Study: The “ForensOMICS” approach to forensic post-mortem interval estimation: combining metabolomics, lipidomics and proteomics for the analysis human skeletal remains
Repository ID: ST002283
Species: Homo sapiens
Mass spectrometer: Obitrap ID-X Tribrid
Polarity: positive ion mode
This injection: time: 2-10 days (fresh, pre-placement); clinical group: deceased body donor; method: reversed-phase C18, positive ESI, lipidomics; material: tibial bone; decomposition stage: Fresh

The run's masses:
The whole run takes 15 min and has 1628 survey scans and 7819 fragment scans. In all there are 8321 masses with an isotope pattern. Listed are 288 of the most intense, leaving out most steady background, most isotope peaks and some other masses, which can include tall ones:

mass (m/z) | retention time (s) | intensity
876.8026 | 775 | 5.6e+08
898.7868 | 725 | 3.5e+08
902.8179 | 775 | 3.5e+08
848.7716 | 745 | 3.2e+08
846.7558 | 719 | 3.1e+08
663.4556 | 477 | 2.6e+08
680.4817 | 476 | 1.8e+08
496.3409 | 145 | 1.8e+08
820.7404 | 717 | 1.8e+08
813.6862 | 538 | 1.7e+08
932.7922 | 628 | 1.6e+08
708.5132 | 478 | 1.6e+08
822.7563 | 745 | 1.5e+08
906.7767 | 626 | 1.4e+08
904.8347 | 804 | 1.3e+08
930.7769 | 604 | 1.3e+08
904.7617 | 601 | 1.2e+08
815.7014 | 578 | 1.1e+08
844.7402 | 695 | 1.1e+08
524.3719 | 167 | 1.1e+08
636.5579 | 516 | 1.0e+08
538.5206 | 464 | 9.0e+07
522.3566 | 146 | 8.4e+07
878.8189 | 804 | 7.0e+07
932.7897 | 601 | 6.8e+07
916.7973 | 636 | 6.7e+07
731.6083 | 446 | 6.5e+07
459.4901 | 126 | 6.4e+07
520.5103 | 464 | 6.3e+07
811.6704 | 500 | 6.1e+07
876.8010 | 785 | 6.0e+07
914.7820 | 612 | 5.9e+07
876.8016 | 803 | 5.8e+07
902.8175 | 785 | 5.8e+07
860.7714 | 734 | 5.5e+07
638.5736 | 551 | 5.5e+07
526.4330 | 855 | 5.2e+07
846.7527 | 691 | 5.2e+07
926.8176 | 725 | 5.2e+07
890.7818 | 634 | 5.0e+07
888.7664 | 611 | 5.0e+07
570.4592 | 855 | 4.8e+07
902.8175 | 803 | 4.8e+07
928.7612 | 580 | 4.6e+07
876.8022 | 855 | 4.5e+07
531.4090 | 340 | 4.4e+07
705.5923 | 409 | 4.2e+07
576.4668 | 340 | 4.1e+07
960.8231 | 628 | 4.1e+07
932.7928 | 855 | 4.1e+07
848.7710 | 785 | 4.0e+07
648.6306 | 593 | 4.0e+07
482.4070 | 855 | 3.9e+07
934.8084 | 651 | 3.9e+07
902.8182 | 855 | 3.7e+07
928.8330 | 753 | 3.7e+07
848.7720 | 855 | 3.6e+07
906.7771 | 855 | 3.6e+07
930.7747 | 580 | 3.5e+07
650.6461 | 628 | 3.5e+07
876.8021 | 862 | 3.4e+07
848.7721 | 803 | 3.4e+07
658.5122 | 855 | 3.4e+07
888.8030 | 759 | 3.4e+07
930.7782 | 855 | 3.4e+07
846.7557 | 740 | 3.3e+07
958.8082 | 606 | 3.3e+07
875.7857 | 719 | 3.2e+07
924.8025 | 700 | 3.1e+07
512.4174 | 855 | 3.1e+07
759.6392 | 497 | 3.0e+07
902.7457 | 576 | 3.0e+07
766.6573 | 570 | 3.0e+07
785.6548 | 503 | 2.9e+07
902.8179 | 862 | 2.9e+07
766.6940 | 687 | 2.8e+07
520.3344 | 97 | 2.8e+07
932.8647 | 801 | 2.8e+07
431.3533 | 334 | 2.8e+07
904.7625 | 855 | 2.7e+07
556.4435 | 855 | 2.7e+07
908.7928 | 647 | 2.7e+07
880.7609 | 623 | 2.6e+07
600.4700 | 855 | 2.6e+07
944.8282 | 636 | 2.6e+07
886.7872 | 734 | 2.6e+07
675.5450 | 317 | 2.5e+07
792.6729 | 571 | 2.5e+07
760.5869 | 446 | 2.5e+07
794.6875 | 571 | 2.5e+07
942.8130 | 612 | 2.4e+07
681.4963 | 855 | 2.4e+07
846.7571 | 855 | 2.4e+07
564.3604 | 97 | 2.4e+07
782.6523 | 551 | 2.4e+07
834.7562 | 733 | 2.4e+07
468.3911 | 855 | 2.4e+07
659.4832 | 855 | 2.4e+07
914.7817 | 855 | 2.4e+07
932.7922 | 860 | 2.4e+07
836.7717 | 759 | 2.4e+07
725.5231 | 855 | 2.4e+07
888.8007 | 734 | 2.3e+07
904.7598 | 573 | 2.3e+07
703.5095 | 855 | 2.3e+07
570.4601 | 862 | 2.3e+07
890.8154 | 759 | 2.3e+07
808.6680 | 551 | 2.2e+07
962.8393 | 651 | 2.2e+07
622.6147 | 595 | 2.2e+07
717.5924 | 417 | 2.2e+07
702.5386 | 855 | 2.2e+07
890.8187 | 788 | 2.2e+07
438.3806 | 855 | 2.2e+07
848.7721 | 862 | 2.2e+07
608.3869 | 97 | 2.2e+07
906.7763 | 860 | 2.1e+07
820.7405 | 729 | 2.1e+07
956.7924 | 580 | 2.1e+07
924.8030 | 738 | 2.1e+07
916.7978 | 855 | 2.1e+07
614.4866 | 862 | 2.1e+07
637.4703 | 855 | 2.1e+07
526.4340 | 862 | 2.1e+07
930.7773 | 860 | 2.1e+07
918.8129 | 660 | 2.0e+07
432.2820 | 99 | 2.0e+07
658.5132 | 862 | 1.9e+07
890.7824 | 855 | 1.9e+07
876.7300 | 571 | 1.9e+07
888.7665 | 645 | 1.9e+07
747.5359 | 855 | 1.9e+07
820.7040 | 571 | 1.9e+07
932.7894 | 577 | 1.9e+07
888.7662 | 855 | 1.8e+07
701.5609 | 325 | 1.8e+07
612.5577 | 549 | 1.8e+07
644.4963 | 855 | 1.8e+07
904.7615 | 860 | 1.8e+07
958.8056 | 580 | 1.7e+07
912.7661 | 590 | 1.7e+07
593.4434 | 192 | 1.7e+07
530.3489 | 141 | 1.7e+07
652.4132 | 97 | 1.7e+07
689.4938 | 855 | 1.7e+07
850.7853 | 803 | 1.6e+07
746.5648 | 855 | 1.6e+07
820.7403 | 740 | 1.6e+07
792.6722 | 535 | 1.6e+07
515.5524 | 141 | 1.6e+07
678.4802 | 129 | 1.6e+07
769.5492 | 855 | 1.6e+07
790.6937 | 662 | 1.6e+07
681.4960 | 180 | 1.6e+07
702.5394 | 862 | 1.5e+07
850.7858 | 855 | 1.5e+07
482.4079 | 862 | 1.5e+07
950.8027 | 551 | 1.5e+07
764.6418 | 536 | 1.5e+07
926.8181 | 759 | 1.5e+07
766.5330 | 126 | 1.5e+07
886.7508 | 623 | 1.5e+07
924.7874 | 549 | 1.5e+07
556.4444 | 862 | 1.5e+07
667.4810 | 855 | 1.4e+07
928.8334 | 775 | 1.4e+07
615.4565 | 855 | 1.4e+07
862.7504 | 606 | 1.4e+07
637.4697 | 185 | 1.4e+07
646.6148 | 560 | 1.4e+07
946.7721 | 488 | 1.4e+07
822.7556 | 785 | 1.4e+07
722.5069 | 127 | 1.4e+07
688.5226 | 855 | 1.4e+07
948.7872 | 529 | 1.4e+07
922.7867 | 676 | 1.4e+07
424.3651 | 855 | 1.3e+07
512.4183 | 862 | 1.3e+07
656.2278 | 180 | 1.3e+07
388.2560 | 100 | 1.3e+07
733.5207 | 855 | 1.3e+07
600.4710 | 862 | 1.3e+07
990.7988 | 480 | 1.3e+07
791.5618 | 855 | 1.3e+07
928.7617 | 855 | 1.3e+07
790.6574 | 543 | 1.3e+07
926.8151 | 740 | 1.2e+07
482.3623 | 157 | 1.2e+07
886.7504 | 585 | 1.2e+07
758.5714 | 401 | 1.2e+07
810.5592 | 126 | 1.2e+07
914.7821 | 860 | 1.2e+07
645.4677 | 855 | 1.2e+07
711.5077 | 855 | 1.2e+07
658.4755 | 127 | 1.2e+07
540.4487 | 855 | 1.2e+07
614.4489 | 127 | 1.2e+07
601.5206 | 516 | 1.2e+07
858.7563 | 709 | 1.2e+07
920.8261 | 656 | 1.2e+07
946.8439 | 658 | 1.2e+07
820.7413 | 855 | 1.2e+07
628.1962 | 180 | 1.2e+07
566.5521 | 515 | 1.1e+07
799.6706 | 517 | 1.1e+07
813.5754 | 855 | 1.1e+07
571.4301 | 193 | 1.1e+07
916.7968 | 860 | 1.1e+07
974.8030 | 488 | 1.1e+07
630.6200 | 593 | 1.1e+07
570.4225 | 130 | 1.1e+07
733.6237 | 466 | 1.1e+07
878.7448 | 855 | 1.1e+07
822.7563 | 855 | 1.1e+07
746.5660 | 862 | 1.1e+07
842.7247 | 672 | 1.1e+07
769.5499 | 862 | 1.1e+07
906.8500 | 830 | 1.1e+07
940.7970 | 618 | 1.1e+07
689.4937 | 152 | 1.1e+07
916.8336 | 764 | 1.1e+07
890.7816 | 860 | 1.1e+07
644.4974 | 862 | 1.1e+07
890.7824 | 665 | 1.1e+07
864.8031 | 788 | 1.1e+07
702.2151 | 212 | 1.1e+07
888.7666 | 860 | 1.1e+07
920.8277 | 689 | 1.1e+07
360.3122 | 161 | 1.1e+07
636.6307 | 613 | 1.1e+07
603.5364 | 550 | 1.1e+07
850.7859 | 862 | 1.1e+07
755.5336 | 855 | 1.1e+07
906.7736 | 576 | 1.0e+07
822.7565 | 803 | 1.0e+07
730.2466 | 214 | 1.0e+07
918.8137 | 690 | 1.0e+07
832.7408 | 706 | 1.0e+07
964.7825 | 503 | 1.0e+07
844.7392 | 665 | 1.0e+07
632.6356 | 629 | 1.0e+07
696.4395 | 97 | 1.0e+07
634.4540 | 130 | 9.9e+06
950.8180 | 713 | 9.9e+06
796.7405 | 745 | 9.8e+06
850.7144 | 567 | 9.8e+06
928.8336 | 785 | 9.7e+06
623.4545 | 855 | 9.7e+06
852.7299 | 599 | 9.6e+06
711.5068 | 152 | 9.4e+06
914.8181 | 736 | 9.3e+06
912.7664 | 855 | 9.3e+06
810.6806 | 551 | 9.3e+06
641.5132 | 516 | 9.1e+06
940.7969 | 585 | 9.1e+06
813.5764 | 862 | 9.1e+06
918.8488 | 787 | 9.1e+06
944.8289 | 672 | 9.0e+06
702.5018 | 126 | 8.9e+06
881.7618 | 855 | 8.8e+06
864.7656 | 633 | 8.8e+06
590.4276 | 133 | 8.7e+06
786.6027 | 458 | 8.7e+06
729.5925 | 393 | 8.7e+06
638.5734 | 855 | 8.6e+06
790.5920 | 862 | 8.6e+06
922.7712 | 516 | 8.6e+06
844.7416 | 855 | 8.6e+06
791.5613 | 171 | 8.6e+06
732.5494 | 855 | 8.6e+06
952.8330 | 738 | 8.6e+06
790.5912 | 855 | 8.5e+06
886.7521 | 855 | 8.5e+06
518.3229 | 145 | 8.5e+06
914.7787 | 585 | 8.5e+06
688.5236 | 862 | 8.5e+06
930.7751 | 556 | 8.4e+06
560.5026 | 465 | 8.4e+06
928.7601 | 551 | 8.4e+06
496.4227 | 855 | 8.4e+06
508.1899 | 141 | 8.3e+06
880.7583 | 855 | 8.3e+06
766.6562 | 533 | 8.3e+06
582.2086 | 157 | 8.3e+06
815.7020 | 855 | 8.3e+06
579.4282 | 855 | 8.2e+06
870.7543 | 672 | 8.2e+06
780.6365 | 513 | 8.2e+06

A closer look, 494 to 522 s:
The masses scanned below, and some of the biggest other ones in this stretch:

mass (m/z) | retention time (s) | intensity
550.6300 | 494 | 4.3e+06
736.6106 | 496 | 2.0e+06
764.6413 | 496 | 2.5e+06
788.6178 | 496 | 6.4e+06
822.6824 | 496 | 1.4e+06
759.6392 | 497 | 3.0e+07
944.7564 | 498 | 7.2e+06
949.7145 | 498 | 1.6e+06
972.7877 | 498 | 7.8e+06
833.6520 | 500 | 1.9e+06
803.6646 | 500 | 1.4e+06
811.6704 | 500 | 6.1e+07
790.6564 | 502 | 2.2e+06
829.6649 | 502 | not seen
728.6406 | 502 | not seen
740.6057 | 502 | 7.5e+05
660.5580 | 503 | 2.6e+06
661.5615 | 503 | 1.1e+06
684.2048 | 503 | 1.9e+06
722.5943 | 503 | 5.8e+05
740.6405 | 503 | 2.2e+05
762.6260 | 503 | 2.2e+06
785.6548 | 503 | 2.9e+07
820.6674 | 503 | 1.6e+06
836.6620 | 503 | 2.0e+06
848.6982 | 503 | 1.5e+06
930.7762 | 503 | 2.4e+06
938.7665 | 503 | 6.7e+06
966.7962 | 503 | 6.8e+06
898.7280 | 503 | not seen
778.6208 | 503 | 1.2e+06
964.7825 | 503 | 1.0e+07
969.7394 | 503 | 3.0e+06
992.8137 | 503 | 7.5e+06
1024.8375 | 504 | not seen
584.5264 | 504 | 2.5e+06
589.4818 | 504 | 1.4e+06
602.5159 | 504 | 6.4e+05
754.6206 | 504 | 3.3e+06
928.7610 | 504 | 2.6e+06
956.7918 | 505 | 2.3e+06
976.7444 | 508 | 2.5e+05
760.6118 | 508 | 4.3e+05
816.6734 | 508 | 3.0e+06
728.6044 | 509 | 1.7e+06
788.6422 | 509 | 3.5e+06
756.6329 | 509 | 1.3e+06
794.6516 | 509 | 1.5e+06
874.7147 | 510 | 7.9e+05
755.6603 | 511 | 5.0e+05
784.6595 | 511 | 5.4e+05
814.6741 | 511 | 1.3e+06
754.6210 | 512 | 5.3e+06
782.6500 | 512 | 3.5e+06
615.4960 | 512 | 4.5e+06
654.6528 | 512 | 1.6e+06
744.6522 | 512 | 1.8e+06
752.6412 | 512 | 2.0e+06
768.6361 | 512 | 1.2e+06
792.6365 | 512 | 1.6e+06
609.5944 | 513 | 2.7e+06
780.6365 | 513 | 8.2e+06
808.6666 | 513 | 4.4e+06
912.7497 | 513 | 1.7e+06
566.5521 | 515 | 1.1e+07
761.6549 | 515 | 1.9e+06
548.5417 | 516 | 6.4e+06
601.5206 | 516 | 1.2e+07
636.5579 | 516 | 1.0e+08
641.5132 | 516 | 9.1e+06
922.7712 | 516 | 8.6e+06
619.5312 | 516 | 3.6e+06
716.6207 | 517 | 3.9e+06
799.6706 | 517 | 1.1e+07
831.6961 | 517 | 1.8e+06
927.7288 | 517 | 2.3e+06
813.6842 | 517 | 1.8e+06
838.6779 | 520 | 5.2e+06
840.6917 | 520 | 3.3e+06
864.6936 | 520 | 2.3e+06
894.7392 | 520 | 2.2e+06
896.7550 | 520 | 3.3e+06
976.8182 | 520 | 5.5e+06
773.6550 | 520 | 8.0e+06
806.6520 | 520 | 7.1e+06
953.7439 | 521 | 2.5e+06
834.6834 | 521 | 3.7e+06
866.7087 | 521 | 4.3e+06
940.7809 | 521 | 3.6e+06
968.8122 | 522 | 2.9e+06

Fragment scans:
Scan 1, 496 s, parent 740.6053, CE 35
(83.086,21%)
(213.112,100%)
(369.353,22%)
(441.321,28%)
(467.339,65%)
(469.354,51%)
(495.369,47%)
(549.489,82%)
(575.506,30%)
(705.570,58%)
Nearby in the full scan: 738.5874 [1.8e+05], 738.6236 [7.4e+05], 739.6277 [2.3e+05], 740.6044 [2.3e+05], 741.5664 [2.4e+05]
Ion formula C43H82NO8+; adduct and structure open. Class: Glycerolipids.
Peak assignments: 83.086 C6H11+; 213.112 C11H17O4+; 369.353 C27H45+; 441.321 C25H45O6+; 467.339 C27H47O6+; 469.354 C27H49O6+; 495.369 C29H51O6+; 549.489 C35H65O4+

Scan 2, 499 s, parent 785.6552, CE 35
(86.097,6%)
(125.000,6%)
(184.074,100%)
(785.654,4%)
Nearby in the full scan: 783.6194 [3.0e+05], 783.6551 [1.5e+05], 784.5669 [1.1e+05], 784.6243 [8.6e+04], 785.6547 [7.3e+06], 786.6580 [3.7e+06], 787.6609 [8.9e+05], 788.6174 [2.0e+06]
[M+H]+ of SM 40:2;O2, C45H89N2O6P.
Peak assignments: 86.097 C5H12N+; 125.000 C2H6O4P+; 184.074 C5H15NO4P+; 785.654 C45H90N2O6P+ (precursor)

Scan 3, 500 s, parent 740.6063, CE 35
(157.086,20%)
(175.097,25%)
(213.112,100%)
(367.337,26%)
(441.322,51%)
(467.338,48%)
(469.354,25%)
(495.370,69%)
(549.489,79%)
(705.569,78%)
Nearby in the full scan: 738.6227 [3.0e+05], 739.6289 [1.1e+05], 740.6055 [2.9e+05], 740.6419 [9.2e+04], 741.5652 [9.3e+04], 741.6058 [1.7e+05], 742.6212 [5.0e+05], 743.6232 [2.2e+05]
Tentative composition C43H82NO8+.
Peak assignments: 157.086 C8H13O3+; 175.097 C8H15O4+; 213.112 C11H17O4+; 367.337 C27H43+; 441.322 C25H45O6+; 467.338 C27H47O6+; 469.354 C27H49O6+; 495.370 C29H51O6+; 549.489 C35H65O4+; 705.569 C43H77O7+ (H2O + NH3 lost)

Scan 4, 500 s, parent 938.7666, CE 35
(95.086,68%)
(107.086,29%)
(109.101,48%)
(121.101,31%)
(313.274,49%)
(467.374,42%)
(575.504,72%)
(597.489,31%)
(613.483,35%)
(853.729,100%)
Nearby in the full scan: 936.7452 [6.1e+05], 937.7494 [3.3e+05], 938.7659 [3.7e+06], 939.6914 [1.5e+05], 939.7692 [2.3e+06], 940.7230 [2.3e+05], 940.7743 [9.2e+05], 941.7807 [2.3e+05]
By mass alone: 121.101 C9H13+, 109.101 C8H13+, 107.086 C8H11+, 95.086 C7H11+.

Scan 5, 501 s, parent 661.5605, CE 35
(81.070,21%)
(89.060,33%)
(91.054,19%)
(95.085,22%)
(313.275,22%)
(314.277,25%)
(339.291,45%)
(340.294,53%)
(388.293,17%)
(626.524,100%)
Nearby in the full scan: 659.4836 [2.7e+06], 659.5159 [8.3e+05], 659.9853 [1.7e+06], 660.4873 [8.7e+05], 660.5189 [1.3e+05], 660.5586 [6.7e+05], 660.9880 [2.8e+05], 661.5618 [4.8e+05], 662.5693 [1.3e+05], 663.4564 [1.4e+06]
Ion formula C41H74NO5+; adduct and structure open. Class: Glycerolipids. The selected precursor is its M+1 isotope peak.

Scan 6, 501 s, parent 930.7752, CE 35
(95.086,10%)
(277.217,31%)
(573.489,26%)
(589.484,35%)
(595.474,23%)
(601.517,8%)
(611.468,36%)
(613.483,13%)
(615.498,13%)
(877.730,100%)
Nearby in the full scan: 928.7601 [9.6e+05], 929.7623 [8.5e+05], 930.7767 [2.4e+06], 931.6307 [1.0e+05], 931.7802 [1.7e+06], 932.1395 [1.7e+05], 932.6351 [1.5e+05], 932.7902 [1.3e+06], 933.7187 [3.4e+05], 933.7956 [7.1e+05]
Tentative composition C57H104NO8+.
Peak assignments: 95.086 C7H11+; 277.217 C18H29O2+; 573.489 C37H65O4+; 589.484 C37H65O5+; 601.517 C39H69O4+; 613.483 C39H65O5+; 615.498 C39H67O5+; 877.730 C57H97O6+ (2 H2O + NH3 lost)

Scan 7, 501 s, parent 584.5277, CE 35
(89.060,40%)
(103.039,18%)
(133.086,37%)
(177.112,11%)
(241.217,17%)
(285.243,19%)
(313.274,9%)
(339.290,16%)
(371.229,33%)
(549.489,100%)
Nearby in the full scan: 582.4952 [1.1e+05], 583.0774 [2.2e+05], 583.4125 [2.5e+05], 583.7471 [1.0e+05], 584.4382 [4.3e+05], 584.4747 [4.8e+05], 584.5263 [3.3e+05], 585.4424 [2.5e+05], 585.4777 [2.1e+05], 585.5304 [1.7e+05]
C35H70NO5+; most likely C35H66O5 as [M+NH4]+. No structure assigned. Class: Glycerolipids.
Peak assignments: 103.039 C4H7O3+; 241.217 C15H29O2+; 285.243 C17H33O3+; 313.274 C19H37O3+; 339.290 C21H39O3+; 549.489 C35H65O4+ (H2O + NH3 lost)

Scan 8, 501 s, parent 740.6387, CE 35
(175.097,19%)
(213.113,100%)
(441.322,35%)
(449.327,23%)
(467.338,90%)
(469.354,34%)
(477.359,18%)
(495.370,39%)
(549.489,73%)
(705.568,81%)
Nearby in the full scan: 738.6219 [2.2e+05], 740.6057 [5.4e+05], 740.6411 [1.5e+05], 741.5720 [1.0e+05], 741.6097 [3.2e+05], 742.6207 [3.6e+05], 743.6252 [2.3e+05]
Ion formula C44H86NO7+; adduct and structure open. Class: Glycerolipids. A better scan would help confirm this. The spectrum may be mixed.
Peak assignments: 175.097 C8H15O4+; 213.113 C11H17O4+; 441.322 C25H45O6+; 469.354 C27H49O6+; 549.489 C35H65O4+

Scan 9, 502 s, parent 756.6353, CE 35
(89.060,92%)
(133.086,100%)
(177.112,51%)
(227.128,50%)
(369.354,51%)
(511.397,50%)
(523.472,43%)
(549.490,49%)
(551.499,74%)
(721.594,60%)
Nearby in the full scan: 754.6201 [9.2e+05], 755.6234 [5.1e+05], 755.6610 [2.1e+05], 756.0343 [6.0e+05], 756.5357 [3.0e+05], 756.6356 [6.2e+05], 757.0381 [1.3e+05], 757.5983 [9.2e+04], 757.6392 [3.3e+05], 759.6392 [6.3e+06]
Tentative composition C44H86NO8+. A better scan would help confirm this. The spectrum may be mixed.
Peak assignments: 227.128 C12H19O4+; 523.472 C33H63O4+; 549.490 C35H65O4+

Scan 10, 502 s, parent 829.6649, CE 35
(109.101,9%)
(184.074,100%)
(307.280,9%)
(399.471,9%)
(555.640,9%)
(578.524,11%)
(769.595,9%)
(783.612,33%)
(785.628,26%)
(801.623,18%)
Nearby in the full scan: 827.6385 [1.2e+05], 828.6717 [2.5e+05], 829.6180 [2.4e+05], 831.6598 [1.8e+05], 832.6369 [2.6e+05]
By mass alone: 109.101 C8H13+.

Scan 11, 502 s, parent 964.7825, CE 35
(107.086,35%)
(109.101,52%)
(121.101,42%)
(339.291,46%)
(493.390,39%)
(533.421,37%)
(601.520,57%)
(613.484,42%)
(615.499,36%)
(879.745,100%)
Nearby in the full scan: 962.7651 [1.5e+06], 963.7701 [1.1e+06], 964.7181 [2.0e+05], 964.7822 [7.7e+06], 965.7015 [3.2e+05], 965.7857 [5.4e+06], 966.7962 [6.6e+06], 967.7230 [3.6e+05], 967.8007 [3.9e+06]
By mass alone: 121.101 C9H13+, 109.101 C8H13+, 107.086 C8H11+.

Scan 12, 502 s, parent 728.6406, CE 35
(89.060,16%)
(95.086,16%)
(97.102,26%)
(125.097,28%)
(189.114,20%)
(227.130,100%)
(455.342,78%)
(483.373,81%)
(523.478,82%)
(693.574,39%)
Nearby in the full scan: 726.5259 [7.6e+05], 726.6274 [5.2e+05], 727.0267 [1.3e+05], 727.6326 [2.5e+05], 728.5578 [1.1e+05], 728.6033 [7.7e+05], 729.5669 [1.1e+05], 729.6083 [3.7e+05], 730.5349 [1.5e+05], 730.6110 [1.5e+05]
By mass alone: 89.060 C4H9O2+.

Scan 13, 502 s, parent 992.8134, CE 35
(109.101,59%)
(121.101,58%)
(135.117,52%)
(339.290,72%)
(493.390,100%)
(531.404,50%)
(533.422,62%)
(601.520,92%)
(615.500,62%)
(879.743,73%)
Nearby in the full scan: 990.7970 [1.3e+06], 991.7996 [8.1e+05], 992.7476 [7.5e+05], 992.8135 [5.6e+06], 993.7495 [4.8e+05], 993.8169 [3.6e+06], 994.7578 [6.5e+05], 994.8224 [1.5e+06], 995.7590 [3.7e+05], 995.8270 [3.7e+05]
By mass alone: 135.117 C10H15+, 121.101 C9H13+, 109.101 C8H13+.

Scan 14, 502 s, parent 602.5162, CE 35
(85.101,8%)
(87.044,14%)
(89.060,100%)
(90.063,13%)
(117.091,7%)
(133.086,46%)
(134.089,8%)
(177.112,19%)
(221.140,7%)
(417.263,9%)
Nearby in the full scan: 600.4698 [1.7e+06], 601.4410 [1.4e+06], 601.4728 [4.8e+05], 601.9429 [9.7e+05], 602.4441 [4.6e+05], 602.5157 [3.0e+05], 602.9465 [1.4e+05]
By mass alone: 117.091 C6H13O2+, 89.060 C4H9O2+, 87.044 C4H7O2+, 85.101 C6H13+. The spectrum may be mixed.

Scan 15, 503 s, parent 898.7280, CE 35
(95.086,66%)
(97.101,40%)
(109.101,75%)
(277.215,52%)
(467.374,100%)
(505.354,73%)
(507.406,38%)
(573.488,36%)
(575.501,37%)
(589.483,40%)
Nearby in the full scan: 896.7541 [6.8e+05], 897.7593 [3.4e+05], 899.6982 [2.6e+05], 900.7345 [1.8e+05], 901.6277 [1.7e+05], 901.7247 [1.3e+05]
Tentative composition C52H101NO8P+. Class: Glycerophospholipids.
Peak assignments: 95.086 C7H11+; 97.101 C7H13+; 109.101 C8H13+; 467.374 C28H51O5+; 507.406 C31H55O5+; 573.488 C37H65O4+; 589.483 C37H65O5+

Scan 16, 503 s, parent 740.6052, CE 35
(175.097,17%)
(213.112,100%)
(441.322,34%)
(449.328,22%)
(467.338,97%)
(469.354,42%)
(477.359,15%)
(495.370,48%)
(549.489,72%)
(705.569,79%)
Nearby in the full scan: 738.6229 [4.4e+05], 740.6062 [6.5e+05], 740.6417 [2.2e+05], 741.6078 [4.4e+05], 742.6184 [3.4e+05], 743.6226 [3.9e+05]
Tentative composition C43H82NO8+.
Peak assignments: 175.097 C8H15O4+; 213.112 C11H17O4+; 441.322 C25H45O6+; 467.338 C27H47O6+; 469.354 C27H49O6+; 495.370 C29H51O6+; 549.489 C35H65O4+; 705.569 C43H77O7+ (H2O + NH3 lost)

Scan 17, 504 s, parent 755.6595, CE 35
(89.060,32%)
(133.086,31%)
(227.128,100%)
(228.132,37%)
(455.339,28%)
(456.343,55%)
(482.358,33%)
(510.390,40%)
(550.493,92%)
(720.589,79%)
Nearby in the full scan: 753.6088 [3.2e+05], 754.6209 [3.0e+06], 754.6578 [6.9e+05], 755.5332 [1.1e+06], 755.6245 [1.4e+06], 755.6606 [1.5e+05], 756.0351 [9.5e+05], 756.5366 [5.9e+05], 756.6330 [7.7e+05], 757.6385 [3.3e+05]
By mass alone: 89.060 C4H9O2+. The spectrum may be mixed.

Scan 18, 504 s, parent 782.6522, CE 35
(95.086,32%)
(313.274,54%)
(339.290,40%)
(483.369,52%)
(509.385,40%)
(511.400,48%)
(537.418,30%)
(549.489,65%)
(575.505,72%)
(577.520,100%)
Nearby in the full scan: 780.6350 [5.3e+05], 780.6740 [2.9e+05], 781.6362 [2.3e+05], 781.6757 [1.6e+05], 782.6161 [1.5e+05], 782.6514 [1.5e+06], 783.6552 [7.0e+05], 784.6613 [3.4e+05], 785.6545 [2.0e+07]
Tentative composition C46H88NO8+.
Peak assignments: 95.086 C7H11+; 313.274 C19H37O3+; 339.290 C21H39O3+; 483.369 C28H51O6+; 509.385 C30H53O6+; 511.400 C30H55O6+; 549.489 C35H65O4+; 575.505 C37H67O4+; 577.520 C37H69O4+

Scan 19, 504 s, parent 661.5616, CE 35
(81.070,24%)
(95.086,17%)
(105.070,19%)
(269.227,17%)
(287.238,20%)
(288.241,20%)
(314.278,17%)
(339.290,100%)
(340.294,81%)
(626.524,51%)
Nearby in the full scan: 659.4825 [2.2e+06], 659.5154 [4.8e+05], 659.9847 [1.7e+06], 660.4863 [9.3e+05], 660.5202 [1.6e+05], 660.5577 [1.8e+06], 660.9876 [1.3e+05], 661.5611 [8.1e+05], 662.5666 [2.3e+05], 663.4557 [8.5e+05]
Tentative composition C41H74NO5+.

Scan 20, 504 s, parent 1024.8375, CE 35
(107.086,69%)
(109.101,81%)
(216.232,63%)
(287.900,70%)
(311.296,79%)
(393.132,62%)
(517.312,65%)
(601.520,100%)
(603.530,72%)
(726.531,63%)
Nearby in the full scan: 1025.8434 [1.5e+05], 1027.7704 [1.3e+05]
Tentative composition C67H110NO6+. A better scan would help confirm this.

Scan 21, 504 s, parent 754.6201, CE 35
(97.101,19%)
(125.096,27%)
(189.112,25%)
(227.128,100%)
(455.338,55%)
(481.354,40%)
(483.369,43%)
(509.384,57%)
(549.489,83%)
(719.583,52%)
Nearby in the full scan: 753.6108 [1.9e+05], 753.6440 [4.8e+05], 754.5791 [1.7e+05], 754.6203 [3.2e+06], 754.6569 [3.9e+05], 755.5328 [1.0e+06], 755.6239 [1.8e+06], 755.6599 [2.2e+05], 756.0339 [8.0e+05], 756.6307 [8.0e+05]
Tentative composition C44H84NO8+.
Peak assignments: 97.101 C7H13+; 125.096 C8H13O+; 189.112 C9H17O4+; 227.128 C12H19O4+; 455.338 C26H47O6+; 481.354 C28H49O6+; 483.369 C28H51O6+; 509.384 C30H53O6+; 549.489 C35H65O4+; 719.583 C44H79O7+ (H2O + NH3 lost)

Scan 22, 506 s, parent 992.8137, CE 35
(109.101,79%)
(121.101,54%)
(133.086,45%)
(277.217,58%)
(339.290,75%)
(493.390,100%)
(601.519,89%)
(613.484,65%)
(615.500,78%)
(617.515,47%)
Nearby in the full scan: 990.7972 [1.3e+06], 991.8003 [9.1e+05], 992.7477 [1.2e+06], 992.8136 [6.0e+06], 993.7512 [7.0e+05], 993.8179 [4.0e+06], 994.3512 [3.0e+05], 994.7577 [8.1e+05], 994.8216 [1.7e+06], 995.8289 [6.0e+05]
By mass alone: 121.101 C9H13+, 109.101 C8H13+.

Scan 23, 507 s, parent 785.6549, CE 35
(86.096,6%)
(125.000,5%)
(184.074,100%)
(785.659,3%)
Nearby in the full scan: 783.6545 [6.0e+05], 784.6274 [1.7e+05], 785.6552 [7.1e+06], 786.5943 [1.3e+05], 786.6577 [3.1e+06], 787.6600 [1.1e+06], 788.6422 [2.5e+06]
[M+H]+ of SM 40:2;O2, C45H89N2O6P.
Peak assignments: 86.096 C5H12N+; 125.000 C2H6O4P+; 184.074 C5H15NO4P+; 785.659 C45H90N2O6P+ (precursor)

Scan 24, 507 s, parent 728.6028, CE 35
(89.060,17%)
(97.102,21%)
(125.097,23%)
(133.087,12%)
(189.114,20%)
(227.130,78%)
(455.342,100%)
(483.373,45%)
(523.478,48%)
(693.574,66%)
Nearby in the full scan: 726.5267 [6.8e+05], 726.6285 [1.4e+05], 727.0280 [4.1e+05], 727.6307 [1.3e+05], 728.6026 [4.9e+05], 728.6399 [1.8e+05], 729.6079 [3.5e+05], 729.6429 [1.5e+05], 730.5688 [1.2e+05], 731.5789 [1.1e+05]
By mass alone: 89.060 C4H9O2+.

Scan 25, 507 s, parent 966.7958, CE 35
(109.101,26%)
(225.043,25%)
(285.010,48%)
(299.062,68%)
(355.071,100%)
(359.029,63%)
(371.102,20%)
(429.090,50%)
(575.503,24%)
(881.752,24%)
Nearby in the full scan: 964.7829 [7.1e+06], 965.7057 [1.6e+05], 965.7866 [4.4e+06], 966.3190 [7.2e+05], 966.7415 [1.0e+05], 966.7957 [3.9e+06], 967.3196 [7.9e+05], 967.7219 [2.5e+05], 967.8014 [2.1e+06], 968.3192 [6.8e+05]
By mass alone: 109.101 C8H13+.

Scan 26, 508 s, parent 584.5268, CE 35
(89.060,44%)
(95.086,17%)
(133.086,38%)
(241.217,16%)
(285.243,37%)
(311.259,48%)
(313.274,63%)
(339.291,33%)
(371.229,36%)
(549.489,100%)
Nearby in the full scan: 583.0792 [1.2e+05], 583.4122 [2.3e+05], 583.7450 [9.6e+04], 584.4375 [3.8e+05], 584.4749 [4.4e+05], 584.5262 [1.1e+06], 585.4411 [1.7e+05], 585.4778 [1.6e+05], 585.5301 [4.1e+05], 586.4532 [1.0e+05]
diacylglycerol; DG 32:1; C35H66O5; [M+NH4]+.
Peak assignments: 95.086 C7H11+; 241.217 C15H29O2+; 285.243 C17H33O3+; 311.259 C19H35O3+; 313.274 C19H37O3+; 339.291 C21H39O3+; 549.489 C35H65O4+ (H2O + NH3 lost)

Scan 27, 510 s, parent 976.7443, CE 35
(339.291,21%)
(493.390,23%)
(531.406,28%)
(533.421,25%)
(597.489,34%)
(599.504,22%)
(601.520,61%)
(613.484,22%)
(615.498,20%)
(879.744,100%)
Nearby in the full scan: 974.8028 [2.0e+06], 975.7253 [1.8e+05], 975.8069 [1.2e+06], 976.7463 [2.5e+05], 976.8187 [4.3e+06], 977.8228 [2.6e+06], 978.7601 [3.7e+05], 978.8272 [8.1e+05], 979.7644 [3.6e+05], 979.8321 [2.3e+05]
Unknown. The spectrum may be mixed.

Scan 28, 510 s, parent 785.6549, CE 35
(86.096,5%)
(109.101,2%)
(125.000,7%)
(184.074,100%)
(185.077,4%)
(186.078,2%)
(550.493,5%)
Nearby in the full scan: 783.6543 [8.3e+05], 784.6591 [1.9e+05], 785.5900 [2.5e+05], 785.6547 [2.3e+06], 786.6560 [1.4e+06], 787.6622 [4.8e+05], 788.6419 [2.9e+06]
Level 3: SM 40:2;O2 | C45H89N2O6P | [M+H]+. Only the total of carbons and double bonds is known.
Peak assignments: 86.096 C5H12N+; 125.000 C2H6O4P+; 184.074 C5H15NO4P+

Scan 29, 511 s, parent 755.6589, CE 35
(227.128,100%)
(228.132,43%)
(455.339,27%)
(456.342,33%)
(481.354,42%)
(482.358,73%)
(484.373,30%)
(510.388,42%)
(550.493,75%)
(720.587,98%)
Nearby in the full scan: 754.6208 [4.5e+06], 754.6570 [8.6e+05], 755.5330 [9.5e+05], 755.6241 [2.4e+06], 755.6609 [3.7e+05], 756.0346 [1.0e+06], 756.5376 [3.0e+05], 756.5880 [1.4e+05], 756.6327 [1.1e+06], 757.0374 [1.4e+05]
Not annotated. The spectrum may be mixed.

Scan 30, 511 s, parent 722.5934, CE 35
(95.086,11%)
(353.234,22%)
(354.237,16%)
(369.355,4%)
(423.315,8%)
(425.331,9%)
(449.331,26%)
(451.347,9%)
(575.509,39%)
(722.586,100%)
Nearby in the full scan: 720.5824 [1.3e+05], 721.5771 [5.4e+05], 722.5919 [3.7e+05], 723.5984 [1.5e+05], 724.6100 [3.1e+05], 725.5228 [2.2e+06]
No confident match or formula.

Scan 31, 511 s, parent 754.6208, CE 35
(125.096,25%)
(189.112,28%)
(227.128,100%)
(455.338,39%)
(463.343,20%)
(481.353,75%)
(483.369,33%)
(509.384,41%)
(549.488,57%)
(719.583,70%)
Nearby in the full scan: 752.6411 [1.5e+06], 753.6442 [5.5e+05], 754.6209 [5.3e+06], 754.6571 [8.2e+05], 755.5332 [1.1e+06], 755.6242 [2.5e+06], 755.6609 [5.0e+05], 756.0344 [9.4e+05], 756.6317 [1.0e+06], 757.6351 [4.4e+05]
Tentative composition C44H84NO8+.
Peak assignments: 125.096 C8H13O+; 189.112 C9H17O4+; 227.128 C12H19O4+; 455.338 C26H47O6+; 481.353 C28H49O6+; 483.369 C28H51O6+; 509.384 C30H53O6+; 549.488 C35H65O4+; 719.583 C44H79O7+ (H2O + NH3 lost)

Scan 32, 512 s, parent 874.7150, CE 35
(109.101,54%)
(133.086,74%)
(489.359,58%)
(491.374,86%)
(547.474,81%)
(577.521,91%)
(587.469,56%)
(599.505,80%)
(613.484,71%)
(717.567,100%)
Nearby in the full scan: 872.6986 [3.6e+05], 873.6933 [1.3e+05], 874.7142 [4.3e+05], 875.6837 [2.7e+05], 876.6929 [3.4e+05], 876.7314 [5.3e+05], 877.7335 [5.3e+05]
By mass alone: 109.101 C8H13+.

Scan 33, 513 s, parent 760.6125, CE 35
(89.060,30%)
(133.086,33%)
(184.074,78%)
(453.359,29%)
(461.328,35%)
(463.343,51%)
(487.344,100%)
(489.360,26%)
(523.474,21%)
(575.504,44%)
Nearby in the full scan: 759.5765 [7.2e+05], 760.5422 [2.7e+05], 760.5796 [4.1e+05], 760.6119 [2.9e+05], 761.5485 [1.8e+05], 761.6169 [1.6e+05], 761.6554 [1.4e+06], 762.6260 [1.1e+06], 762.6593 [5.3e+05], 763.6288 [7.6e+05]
By mass alone: 89.060 C4H9O2+. The spectrum may be mixed.

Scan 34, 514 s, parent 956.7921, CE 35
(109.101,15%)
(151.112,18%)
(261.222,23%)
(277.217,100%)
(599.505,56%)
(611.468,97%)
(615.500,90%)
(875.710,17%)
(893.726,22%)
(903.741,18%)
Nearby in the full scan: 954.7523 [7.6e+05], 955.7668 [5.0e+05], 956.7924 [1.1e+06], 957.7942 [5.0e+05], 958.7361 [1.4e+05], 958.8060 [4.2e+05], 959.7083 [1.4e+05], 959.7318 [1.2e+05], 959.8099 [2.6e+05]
By mass alone: 151.112 C10H15O+, 109.101 C8H13+.

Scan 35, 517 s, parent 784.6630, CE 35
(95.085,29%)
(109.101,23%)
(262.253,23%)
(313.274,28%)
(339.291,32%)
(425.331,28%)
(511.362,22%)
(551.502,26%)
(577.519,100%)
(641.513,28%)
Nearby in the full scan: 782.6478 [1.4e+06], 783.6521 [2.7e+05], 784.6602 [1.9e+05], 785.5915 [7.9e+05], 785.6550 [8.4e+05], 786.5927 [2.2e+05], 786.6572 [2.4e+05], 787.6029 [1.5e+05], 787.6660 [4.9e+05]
By mass alone: 109.101 C8H13+, 95.085 C7H11+.

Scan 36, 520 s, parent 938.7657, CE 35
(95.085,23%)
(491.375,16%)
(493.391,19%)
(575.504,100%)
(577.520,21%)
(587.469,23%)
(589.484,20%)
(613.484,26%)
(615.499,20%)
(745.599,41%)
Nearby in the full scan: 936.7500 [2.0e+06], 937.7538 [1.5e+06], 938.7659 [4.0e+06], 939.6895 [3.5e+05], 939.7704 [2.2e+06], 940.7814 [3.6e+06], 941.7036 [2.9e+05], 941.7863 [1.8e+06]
By mass alone: 95.085 C7H11+.

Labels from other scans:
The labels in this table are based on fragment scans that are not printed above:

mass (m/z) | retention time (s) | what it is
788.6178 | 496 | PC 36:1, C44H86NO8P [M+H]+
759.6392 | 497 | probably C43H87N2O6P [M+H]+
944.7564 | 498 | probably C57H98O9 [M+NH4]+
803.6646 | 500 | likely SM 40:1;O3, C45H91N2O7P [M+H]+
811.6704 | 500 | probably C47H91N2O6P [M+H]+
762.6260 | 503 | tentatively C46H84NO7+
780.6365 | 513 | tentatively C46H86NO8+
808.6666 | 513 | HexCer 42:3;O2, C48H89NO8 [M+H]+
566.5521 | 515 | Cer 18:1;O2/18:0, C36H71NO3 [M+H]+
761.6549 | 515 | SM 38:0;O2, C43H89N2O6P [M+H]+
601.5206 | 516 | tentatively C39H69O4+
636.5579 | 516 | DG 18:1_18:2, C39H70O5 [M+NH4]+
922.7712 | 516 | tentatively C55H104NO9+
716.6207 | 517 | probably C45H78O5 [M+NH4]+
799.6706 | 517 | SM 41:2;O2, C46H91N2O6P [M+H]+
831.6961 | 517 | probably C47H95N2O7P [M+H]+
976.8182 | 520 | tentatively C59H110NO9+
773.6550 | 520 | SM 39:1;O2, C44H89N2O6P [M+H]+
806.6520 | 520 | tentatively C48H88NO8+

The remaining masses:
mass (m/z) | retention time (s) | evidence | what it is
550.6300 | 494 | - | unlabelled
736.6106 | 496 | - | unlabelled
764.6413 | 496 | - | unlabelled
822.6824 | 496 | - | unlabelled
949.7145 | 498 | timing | probably [M+Na]+ of the molecule that gives 944.7564 (C57H98O9)
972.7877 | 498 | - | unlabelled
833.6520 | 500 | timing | probably [M+Na]+ of the molecule that gives 811.6704 (C47H91N2O6P)
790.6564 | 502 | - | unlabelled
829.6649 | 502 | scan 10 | unlabelled
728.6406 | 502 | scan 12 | unlabelled
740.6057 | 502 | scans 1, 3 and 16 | C43H82NO8+
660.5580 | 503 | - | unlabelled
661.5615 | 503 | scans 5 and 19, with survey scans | probably an isotope peak of 660.5580
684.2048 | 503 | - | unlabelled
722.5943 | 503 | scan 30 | unlabelled
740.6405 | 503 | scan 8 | probably C44H86NO7+ (the spectrum may be mixed)
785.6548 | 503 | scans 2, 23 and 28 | SM 40:2;O2, C45H89N2O6P [M+H]+
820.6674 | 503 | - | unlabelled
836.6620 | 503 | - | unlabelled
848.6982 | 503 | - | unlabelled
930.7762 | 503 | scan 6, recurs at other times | tentatively C57H104NO8+ (perhaps background, or a peak's tail)
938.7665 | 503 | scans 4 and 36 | unlabelled
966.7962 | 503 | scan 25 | unlabelled
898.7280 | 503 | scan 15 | tentatively C52H101NO8P+ (not in the survey scan, so doubtful)
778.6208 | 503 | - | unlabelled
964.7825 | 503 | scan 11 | unlabelled
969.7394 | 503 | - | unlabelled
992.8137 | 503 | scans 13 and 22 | unlabelled
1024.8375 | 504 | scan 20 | tentatively C67H110NO6+ (not in the survey scan, so doubtful)
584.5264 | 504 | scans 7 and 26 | DG 32:1, C35H66O5 [M+NH4]+
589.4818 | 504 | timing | probably [M+Na]+ of the molecule that gives 584.5264 (DG 32:1)
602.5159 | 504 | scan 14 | unlabelled
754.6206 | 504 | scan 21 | tentatively C44H84NO8+
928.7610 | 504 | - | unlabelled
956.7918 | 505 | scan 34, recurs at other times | unlabelled (perhaps background, or a peak's tail)
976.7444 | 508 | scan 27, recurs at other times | unlabelled (perhaps background, or a peak's tail)
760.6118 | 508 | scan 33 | unlabelled
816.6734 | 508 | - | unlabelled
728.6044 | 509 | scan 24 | unlabelled
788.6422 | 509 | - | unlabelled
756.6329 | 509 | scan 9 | tentatively C44H86NO8+ (the spectrum may be mixed)
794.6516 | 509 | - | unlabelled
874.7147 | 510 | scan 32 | unlabelled
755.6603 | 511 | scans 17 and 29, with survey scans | probably an isotope peak of 754.6565
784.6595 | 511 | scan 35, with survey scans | probably an isotope peak of 782.6500
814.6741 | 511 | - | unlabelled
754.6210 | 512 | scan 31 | tentatively C44H84NO8+
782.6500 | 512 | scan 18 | tentatively C46H88NO8+
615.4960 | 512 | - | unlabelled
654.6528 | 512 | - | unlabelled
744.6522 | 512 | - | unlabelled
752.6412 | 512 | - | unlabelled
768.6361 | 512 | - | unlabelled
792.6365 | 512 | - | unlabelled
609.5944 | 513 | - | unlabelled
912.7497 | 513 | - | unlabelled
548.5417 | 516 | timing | probably [M+H-H2O]+ of the molecule that gives 566.5521 (Cer 18:1;O2/18:0)
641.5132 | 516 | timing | probably [M+Na]+ of the molecule that gives 636.5579 (DG 18:1_18:2)
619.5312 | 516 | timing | probably [M+H]+ of the molecule that gives 636.5579 (DG 18:1_18:2)
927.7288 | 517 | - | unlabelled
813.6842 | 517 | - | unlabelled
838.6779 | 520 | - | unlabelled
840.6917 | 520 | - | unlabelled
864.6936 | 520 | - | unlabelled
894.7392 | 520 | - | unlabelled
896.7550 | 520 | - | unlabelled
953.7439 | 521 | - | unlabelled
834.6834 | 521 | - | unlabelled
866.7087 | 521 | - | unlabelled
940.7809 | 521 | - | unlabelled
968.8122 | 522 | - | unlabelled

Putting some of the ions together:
- At 498 s, 2 masses probably come from one molecule, C57H98O9: 944.7564 [M+NH4]+ and 949.7145 [M+Na]+.
- At 500 s, 2 masses probably come from one molecule, C47H91N2O6P: 811.6704 [M+H]+ and 833.6520 [M+Na]+.
- At 504 s, 2 masses probably come from one molecule, DG 32:1 (C35H66O5): 584.5264 [M+NH4]+ and 589.4818 [M+Na]+.
- At 515 s, 2 masses probably come from one molecule, Cer 18:1;O2/18:0 (C36H71NO3): 566.5521 [M+H]+ and 548.5417 [M+H-H2O]+.
- At 516 s, 3 masses probably come from one molecule, DG 18:1_18:2 (C39H70O5): 636.5579 [M+NH4]+, 619.5312 [M+H]+ and 641.5132 [M+Na]+.